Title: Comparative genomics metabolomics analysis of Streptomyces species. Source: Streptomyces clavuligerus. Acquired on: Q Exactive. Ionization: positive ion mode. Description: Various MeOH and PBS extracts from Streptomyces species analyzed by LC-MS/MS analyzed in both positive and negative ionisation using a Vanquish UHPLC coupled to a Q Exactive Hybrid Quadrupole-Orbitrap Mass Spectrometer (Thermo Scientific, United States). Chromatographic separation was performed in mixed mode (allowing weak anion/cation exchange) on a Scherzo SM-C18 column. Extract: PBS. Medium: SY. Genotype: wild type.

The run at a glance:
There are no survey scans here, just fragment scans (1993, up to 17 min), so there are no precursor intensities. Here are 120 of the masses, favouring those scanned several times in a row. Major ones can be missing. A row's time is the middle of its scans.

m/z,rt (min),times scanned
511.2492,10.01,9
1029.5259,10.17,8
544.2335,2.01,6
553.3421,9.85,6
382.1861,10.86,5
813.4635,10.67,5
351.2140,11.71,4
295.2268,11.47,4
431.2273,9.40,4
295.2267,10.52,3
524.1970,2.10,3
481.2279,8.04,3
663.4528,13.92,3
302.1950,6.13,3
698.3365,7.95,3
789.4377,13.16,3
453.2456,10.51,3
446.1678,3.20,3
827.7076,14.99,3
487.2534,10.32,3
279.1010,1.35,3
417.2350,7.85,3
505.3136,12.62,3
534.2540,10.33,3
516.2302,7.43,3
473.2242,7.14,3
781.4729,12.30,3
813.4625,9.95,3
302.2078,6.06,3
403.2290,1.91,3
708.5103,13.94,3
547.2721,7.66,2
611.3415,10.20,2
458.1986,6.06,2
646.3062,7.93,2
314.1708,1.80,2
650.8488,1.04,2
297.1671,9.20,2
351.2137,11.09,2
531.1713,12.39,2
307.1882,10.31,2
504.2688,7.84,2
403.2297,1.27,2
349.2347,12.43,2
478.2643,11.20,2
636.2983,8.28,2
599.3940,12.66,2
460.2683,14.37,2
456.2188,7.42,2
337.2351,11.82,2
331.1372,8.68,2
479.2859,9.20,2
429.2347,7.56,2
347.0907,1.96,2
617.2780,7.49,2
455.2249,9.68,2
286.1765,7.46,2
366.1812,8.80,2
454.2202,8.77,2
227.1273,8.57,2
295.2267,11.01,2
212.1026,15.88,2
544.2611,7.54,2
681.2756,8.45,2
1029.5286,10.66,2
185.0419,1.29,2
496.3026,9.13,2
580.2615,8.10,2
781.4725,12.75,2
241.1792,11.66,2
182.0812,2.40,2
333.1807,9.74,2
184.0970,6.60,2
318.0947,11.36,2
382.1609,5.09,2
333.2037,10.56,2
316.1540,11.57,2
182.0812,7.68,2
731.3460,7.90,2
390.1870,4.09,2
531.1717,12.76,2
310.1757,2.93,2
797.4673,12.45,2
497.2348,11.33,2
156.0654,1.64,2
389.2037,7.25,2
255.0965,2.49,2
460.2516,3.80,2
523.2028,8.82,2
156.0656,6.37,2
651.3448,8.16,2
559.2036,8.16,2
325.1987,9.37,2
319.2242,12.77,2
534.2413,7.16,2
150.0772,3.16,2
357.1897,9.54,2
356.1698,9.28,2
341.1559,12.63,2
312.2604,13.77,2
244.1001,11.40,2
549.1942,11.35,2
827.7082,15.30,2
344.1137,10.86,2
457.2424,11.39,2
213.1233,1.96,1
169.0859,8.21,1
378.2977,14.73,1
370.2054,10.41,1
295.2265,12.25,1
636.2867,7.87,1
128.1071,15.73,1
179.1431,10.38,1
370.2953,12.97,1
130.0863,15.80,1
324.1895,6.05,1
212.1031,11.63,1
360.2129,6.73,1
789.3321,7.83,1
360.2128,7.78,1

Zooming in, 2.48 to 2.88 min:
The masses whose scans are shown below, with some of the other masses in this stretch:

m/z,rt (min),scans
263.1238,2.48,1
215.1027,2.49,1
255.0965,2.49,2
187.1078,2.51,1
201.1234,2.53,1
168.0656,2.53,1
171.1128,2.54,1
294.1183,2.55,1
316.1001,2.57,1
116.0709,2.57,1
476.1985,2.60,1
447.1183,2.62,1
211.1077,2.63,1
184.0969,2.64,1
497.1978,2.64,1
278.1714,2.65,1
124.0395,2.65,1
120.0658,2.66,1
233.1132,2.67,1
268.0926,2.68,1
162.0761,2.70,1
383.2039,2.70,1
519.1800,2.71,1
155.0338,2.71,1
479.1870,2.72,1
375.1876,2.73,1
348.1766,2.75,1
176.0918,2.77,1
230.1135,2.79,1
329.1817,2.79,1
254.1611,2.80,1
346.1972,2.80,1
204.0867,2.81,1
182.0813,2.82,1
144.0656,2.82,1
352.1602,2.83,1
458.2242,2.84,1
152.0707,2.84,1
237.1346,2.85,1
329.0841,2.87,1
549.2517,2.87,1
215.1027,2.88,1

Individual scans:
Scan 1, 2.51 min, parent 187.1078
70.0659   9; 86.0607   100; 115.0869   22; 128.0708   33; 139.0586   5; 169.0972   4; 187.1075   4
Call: Ion formula C8H15N2O3+; adduct and structure open. Confidence 0.99.

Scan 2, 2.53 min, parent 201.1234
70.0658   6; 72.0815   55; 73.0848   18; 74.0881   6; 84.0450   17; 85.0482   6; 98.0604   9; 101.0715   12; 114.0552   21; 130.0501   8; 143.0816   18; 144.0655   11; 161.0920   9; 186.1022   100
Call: Ion formula C9H17N2O3+; adduct and structure open. A better scan would help confirm this. Confidence 0.96.
Candidates for C9H16N2O3 [M+H]+, with the chance of each:
2-amino-5-oxo-5-pyrrolidin-1-ylpentanoic acid, NC(CCC(=O)N1CCCC1)C(=O)O (in silico) (17%)
not listed (83%)

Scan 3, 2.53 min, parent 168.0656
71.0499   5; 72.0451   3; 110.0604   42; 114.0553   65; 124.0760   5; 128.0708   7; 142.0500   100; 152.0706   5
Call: Ion formula C8H10NO3+; adduct and structure open. Confidence 0.99.

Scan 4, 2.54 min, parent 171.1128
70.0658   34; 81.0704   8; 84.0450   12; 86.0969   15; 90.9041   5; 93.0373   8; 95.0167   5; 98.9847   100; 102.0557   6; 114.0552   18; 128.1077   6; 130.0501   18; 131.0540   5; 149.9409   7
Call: Ion C8H15N2O2+, likely [M+H]+ of C8H14N2O2; structure open. Some main peaks are unassigned, so the spectrum may be mixed.

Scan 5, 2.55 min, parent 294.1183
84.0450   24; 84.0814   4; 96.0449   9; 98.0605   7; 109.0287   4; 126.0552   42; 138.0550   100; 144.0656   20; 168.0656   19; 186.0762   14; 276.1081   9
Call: [M+H]+, C11H19NO8, CC(=O)NC1C(O)OC(CO)C(O)C1OC(C)C(=O)O, N-Acetylmuramic Acid [level 2]

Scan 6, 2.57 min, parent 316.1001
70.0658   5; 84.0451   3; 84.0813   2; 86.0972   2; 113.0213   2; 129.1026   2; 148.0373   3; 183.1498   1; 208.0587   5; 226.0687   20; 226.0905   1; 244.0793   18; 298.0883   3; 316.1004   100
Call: Appears at about the same time as scan 5, and the two masses fit one molecule, C11H19NO8, as [M+H]+ there and [M+Na]+ here. [M+Na]+ of C11H19NO8. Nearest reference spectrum N-Acetylmuramic Acid, C(C)(OC1C(O)C(CO)OC(O)C1NC(C)=O)C(=O)O; the fit is partial, so an isomer is as likely.

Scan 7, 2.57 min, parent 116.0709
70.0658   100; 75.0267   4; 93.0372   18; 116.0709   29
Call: Likely Proline, O=C(O)C1CCCN1 or a close isomer (C5H9NO2, [M+H]+). Confidence 0.71.
Candidates for C5H9NO2 [M+H]+, with the chance of each:
Proline, O=C(O)C1CCCN1 (18%)
not listed (82%)

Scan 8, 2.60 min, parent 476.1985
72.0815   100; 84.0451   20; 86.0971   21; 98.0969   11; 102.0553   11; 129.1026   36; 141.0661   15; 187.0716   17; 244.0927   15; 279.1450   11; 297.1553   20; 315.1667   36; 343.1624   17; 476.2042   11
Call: Ion C18H30N5O10+, likely [M+H]+ of C18H29N5O10; structure open. Confidence 0.91.

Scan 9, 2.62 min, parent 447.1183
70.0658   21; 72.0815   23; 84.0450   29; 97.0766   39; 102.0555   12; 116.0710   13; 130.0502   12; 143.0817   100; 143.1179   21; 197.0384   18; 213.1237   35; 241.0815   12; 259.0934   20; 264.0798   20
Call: Likely Cephamycin C, COC1(NC(=O)CCCC(N)C(=O)O)C(=O)N2C(C(=O)O)=C(COC(N)=O)CSC21 or a close isomer (C16H22N4O9S, [M+H]+). Confidence 0.75.
Candidates for C16H22N4O9S [M+H]+, with the chance of each:
Cephamycin C, COC1(NC(=O)CCCC(N)C(=O)O)C(=O)N2C(C(=O)O)=C(COC(N)=O)CSC21 (43%)
COC1(NC(=O)CCCC(N)C(=O)O)C(=O)N2C(C(=O)O)C(COC(N)=O)=CSC21 (9%)
COC1C(=O)N2C(C(=O)O)=C(COC(N)=O)C(NC(=O)CCCC(N)C(=O)O)SC12 (4%)
not listed (44%)

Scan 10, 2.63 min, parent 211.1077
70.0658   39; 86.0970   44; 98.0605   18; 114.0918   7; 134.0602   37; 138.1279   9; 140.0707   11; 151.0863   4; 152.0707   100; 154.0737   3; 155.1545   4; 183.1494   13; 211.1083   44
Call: [M+H]+ of C10H14N2O3; best candidate, uncertain: CC(=O)NCc1c(CO)cnc(C)c1O. Confidence 0.60.
Candidates for C10H14N2O3 [M+H]+, with the chance of each:
CC(=O)NCc1c(CO)cnc(C)c1O (60%)
CC(=O)NCc1c(C)cc(C)n(O)c1=O (4%)
not listed (36%)

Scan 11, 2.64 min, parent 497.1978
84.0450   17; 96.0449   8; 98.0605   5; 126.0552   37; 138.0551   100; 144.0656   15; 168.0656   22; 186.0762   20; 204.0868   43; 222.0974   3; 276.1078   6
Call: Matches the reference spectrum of (NAG)(NAM)-None. Formula C19H32N2O13, ion [M+H]+, structure CC(=O)NC1C(OC2C(CO)OC(O)C(NC(C)=O)C2OC(C)C(=O)O)OC(CO)C(O)C1O.

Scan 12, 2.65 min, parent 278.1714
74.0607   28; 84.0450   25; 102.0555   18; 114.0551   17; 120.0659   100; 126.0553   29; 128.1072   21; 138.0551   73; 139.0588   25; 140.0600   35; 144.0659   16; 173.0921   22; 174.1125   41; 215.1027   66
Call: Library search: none. Formula: undetermined. Small ions: 174.1125 C8H16NO3+, 126.0553 C6H8NO2+, 120.0659 C4H10NO3+, 84.0450 C4H6NO+, 74.0607 C3H8NO+.

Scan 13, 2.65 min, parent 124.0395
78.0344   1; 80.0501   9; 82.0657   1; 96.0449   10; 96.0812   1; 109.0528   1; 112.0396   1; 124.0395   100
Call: Likely nicotinic acid, O=C(O)c1cccnc1 or a close isomer (C6H5NO2, [M+H]+). Confidence 0.74.
Candidates for C6H5NO2 [M+H]+, with the chance of each:
nicotinic acid, O=C(O)c1cccnc1 (47%)
Isonicotinic acid, O=C(O)c1ccncc1 (7%)
1,4-dihydrofuro[3,4-b]pyrrol-6-one, O=C1OCc2cc[nH]c21 (3%)
not listed (43%)

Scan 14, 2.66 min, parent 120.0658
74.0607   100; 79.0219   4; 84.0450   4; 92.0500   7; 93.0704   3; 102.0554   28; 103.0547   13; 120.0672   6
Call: Ion formula C4H10NO3+; adduct and structure open. Confidence 1.00. Likely class: Carboxylic acids and derivatives. May be an in-source fragment.

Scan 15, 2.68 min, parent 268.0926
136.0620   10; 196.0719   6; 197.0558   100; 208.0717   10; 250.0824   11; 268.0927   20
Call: Ion formula probably C11H14N3O5+. Confidence 0.72.

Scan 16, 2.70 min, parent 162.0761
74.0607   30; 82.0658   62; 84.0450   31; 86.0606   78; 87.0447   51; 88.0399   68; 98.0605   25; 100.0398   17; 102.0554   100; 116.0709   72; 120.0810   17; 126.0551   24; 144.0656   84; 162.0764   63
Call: Ion formula C6H12NO4+; adduct and structure open. Confidence 1.00.

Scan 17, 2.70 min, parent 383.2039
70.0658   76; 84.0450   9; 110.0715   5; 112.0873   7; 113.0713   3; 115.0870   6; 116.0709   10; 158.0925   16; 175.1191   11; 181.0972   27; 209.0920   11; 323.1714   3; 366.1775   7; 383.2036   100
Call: Tentatively PyroGlu-Pro-Arg, NC(N)=NCCCC(NC(=O)C1CCCN1C(=O)C1CCC(=O)N1)C(=O)O or a related isomer (C16H26N6O5, [M+H]+). Confidence 0.56.

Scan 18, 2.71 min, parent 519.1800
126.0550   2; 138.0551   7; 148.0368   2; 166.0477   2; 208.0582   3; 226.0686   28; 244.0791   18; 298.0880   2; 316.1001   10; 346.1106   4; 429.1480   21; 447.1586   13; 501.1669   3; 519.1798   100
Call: Comes out with scan 11, and the two masses fit one molecule, C19H32N2O13, as [M+H]+ there and [M+Na]+ here. [M+Na]+ of C19H32N2O13, probably (NAG)(NAM)-None, CC(=O)NC1C(OC2C(CO)OC(O)C(NC(C)=O)C2OC(C)C(=O)O)OC(CO)C(O)C1O. Confidence 0.75. Likely class: Organooxygen compounds.
Candidates for C19H32N2O13 [M+Na]+, with the chance of each:
(NAG)(NAM)-None, CC(=O)NC1C(OC2C(CO)OC(O)C(NC(C)=O)C2OC(C)C(=O)O)OC(CO)C(O)C1O (75%)
CC(=O)NC(C=O)C(OC(C)C(=O)O)C(OC1OC(CO)C(O)C(O)C1NC(C)=O)C(O)CO (10%)
beta-MurNAc-(1->4)-GlcpNAc, CC(=O)NC1C(O)OC(CO)C(OC2OC(CO)C(O)C(OC(C)C(=O)O)C2NC(C)=O)C1O (3%)
not listed (12%)

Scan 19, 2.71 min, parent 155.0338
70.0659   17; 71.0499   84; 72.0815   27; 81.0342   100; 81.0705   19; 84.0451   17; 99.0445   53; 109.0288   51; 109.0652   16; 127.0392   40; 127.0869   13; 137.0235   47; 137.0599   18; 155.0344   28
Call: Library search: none. Formula: undetermined. Neutral losses: H2O to 137.0235, CO to 127.0392, CH2O2 to 109.0288, C2H2O3 to 81.0342. Small ions: 127.0392 C6H7O3+, 109.0288 C6H5O2+, 99.0445 C5H7O2+, 81.0342 C5H5O+.

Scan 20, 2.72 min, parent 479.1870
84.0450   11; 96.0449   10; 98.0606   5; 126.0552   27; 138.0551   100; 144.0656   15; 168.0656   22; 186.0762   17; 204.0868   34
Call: Likely (NAG)(NAM)-None, CC(=O)NC1C(OC2C(CO)OC(O)C(NC(C)=O)C2OC(C)C(=O)O)OC(CO)C(O)C1O or a close isomer (C19H32N2O13, [M+H-H2O]+). Confidence 0.82.
Candidates, with the chance of each:
(NAG)(NAM)-None, CC(=O)NC1C(OC2C(CO)OC(O)C(NC(C)=O)C2OC(C)C(=O)O)OC(CO)C(O)C1O as [M+H-H2O]+ (24%)
(NAG)(anNAM)-None, CC(=O)NC1C(OC2C3COC(O3)C(NC(C)=O)C2OC(C)C(=O)O)OC(CO)C(O)C1O as [M+H]+ (7%)
beta-MurNAc-(1->4)-GlcpNAc, CC(=O)NC1C(O)OC(CO)C(OC2OC(CO)C(O)C(OC(C)C(=O)O)C2NC(C)=O)C1O as [M+H-H2O]+ (7%)
CC(=O)NC1C(OC(=O)C(C)OC2C(O)C(CO)OC(O)C2NC(C)=O)OC(CO)C(O)C1O as [M+H-H2O]+ (3%)
not listed (59%)

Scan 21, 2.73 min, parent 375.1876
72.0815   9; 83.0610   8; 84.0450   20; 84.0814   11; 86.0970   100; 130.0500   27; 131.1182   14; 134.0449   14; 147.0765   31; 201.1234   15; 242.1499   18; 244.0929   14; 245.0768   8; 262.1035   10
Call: Tentatively Leu-Asp-Gln, CC(C)CC(N)C(=O)NC(CC(=O)O)C(=O)NC(CCC(N)=O)C(=O)O or a related isomer (C15H26N4O7, [M+H]+). Confidence 0.52.
Candidates for C15H26N4O7 [M+H]+, with the chance of each:
Leu-Asp-Gln, CC(C)CC(N)C(=O)NC(CC(=O)O)C(=O)NC(CCC(N)=O)C(=O)O (16%)
not listed (84%)

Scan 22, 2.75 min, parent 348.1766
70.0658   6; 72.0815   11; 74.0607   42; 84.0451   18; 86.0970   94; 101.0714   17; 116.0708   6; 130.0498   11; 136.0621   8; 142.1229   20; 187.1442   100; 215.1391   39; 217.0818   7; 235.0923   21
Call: Ion C14H26N3O7+, likely [M+H]+ of C14H25N3O7; structure open. Confidence 0.97. Likely class: Polypeptides.
Candidates for C14H25N3O7 [M+H]+, with the chance of each:
Ile-Thr-Asp, CCC(C)C(N)C(=O)NC(C(=O)NC(CC(=O)O)C(=O)O)C(C)O (10%)
Leu-Thr-Asp, CC(C)CC(N)C(=O)NC(C(=O)NC(CC(=O)O)C(=O)O)C(C)O (7%)
not listed (83%)

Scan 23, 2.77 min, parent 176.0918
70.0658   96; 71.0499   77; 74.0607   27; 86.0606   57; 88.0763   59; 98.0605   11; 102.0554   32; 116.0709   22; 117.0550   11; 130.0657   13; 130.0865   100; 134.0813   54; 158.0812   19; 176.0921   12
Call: Ion C7H14NO4+, likely [M+H]+ of C7H13NO4; structure open. Confidence 0.95.
Candidates for C7H13NO4 [M+H]+, with the chance of each:
5-acetamido-2-hydroxypentanoic acid, CC(=O)NCCCC(O)C(=O)O (11%)
2-acetamido-5-hydroxypentanoic acid, CC(=O)NC(CCCO)C(=O)O (in silico) (7%)
not listed (82%)

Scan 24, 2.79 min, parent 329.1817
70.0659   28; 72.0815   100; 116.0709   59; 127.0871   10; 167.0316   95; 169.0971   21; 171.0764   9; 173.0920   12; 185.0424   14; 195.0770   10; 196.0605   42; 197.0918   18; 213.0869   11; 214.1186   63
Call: Tentatively Val-Asn-Pro, CC(C)C(N)C(=O)NC(CC(N)=O)C(=O)N1CCCC1C(=O)O or a related isomer (C14H24N4O5, [M+H]+). Confidence 0.50.

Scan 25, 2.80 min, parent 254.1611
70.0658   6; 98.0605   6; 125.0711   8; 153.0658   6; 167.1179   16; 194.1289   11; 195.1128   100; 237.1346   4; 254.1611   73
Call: Tentatively Verpacamide A, NC(N)=NCCCC1NC(=O)C2CCCN2C1=O or a related isomer (C11H19N5O2, [M+H]+). Confidence 0.60. Likely class: Carboxylic acids and derivatives.

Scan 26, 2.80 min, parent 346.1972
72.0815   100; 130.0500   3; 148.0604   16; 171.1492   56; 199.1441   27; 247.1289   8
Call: Tentatively Val-Val-Glu, CC(C)C(N)C(=O)NC(C(=O)NC(CCC(=O)O)C(=O)O)C(C)C or a related isomer (C15H27N3O6, [M+H]+). Confidence 0.65.

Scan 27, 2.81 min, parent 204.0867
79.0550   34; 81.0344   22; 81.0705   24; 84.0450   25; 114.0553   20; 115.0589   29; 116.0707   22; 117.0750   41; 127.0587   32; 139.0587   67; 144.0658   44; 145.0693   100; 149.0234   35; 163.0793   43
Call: Ion formula C8H14NO5+; adduct and structure open. A better scan would help confirm this.

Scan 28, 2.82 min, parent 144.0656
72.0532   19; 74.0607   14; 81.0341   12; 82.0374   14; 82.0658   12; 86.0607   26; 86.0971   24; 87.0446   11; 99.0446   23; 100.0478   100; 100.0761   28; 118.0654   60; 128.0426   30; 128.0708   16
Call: Ion formula C6H10NO3+; adduct and structure open. A better scan would help confirm this. Some main peaks are unassigned, so the spectrum may be mixed.

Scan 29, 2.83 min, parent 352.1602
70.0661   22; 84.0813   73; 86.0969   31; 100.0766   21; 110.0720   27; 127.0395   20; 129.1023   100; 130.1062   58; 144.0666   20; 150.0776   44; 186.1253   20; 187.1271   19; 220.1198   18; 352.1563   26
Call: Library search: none. Formula: undetermined. Small ions: 150.0776 C6H8N5+, 129.1023 C6H13N2O+, 110.0720 C5H8N3+, 86.0969 C5H12N+, 84.0813 C5H10N+.

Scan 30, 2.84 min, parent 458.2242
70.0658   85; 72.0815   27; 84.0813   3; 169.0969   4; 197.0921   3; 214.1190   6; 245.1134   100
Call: Ion formula probably C19H32N5O8+. Confidence 0.70.
Candidates for C19H31N5O8 [M+H]+, with the chance of each:
CC(C)C(N)C(=O)NC(CC(N)=O)C(=O)N1CCCC1C(=O)NC(CCC(=O)O)C(=O)O (in silico) (9%)
CC(C)C(NC(=O)C(N)CC(N)=O)C(=O)N1CCCC1C(=O)NC(CCC(=O)O)C(=O)O (in silico) (5%)
not listed (86%)

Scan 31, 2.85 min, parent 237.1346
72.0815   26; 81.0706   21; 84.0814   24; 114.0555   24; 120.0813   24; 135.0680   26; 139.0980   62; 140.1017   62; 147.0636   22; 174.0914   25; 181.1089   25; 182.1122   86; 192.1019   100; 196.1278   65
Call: Appears at about the same time as scan 25, and together they fit one molecule, C11H19N5O2, as [M+H]+ there and [M+H-NH3]+ here. The ion is then C11H17N4O2+.

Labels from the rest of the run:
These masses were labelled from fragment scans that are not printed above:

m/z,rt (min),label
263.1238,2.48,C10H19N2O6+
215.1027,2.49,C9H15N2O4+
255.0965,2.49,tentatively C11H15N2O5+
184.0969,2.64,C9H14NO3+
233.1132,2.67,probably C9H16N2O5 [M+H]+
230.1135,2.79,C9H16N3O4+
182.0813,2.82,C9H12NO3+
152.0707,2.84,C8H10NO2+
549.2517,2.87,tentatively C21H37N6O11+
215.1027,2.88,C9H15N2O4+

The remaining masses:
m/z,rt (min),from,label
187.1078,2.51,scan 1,C8H15N2O3+
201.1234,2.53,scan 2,probably C9H17N2O3+
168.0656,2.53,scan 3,C8H10NO3+
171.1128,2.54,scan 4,probably C8H14N2O2 [M+H]+ (the spectrum may be mixed)
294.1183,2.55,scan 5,"putatively N-Acetylmuramic Acid, C11H19NO8 [M+H]+"
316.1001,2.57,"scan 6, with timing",probably [M+Na]+ of the molecule that gives 294.1183 (putatively N-Acetylmuramic Acid)
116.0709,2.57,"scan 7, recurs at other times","likely Proline or an isomer, C5H9NO2 [M+H]+ (perhaps background, or a peak's tail)"
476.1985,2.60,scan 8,probably C18H29N5O10 [M+H]+
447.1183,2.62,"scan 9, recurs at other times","likely Cephamycin C or an isomer, C16H22N4O9S [M+H]+ (perhaps background, or a peak's tail)"
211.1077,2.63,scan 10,"tentatively CC(=O)NCc1c(CO)cnc(C)c1O, C10H14N2O3 [M+H]+"
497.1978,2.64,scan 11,"putatively (NAG)(NAM)-None, C19H32N2O13 [M+H]+"
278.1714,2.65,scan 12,unknown
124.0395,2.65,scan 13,"likely nicotinic acid or an isomer, C6H5NO2 [M+H]+"
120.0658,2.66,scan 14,C4H10NO3+
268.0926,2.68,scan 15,tentatively C11H14N3O5+
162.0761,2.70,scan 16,C6H12NO4+
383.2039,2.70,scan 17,"tentatively PyroGlu-Pro-Arg or an isomer, C16H26N6O5 [M+H]+"
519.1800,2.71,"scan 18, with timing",probably [M+Na]+ of the molecule that gives 497.1978 (putatively (NAG)(NAM)-None)
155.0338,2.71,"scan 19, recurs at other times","unknown (perhaps background, or a peak's tail)"
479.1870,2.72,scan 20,"likely (NAG)(NAM)-None or an isomer, C19H32N2O13 [M+H-H2O]+"
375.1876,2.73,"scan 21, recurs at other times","tentatively Leu-Asp-Gln or an isomer, C15H26N4O7 [M+H]+ (perhaps background, or a peak's tail)"
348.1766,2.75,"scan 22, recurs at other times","probably C14H25N3O7 [M+H]+ (perhaps background, or a peak's tail)"
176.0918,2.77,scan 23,probably C7H13NO4 [M+H]+
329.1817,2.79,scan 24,"tentatively Val-Asn-Pro or an isomer, C14H24N4O5 [M+H]+"
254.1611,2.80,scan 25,"tentatively Verpacamide A or an isomer, C11H19N5O2 [M+H]+"
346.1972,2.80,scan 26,"tentatively Val-Val-Glu or an isomer, C15H27N3O6 [M+H]+"
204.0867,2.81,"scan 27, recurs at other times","probably C8H14NO5+ (perhaps background, or a peak's tail)"
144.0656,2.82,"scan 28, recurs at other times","probably C6H10NO3+ (the spectrum may be mixed) (perhaps background, or a peak's tail)"
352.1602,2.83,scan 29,unknown
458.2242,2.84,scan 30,tentatively C19H32N5O8+
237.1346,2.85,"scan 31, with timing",probably [M+H-NH3]+ of the molecule that gives 254.1611 (tentatively Verpacamide A or an isomer)
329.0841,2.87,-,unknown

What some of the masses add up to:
- At 2.55 min, 2 masses probably come from one molecule, putatively N-Acetylmuramic Acid (C11H19NO8): 294.1183 [M+H]+ and 316.1001 [M+Na]+.
- At 2.64 min, 2 masses probably come from one molecule, putatively (NAG)(NAM)-None (C19H32N2O13): 497.1978 [M+H]+ and 519.1800 [M+Na]+.
- At 2.80 min, 2 masses probably come from one molecule, tentatively Verpacamide A or an isomer (C11H19N5O2): 254.1611 [M+H]+ and 237.1346 [M+H-NH3]+.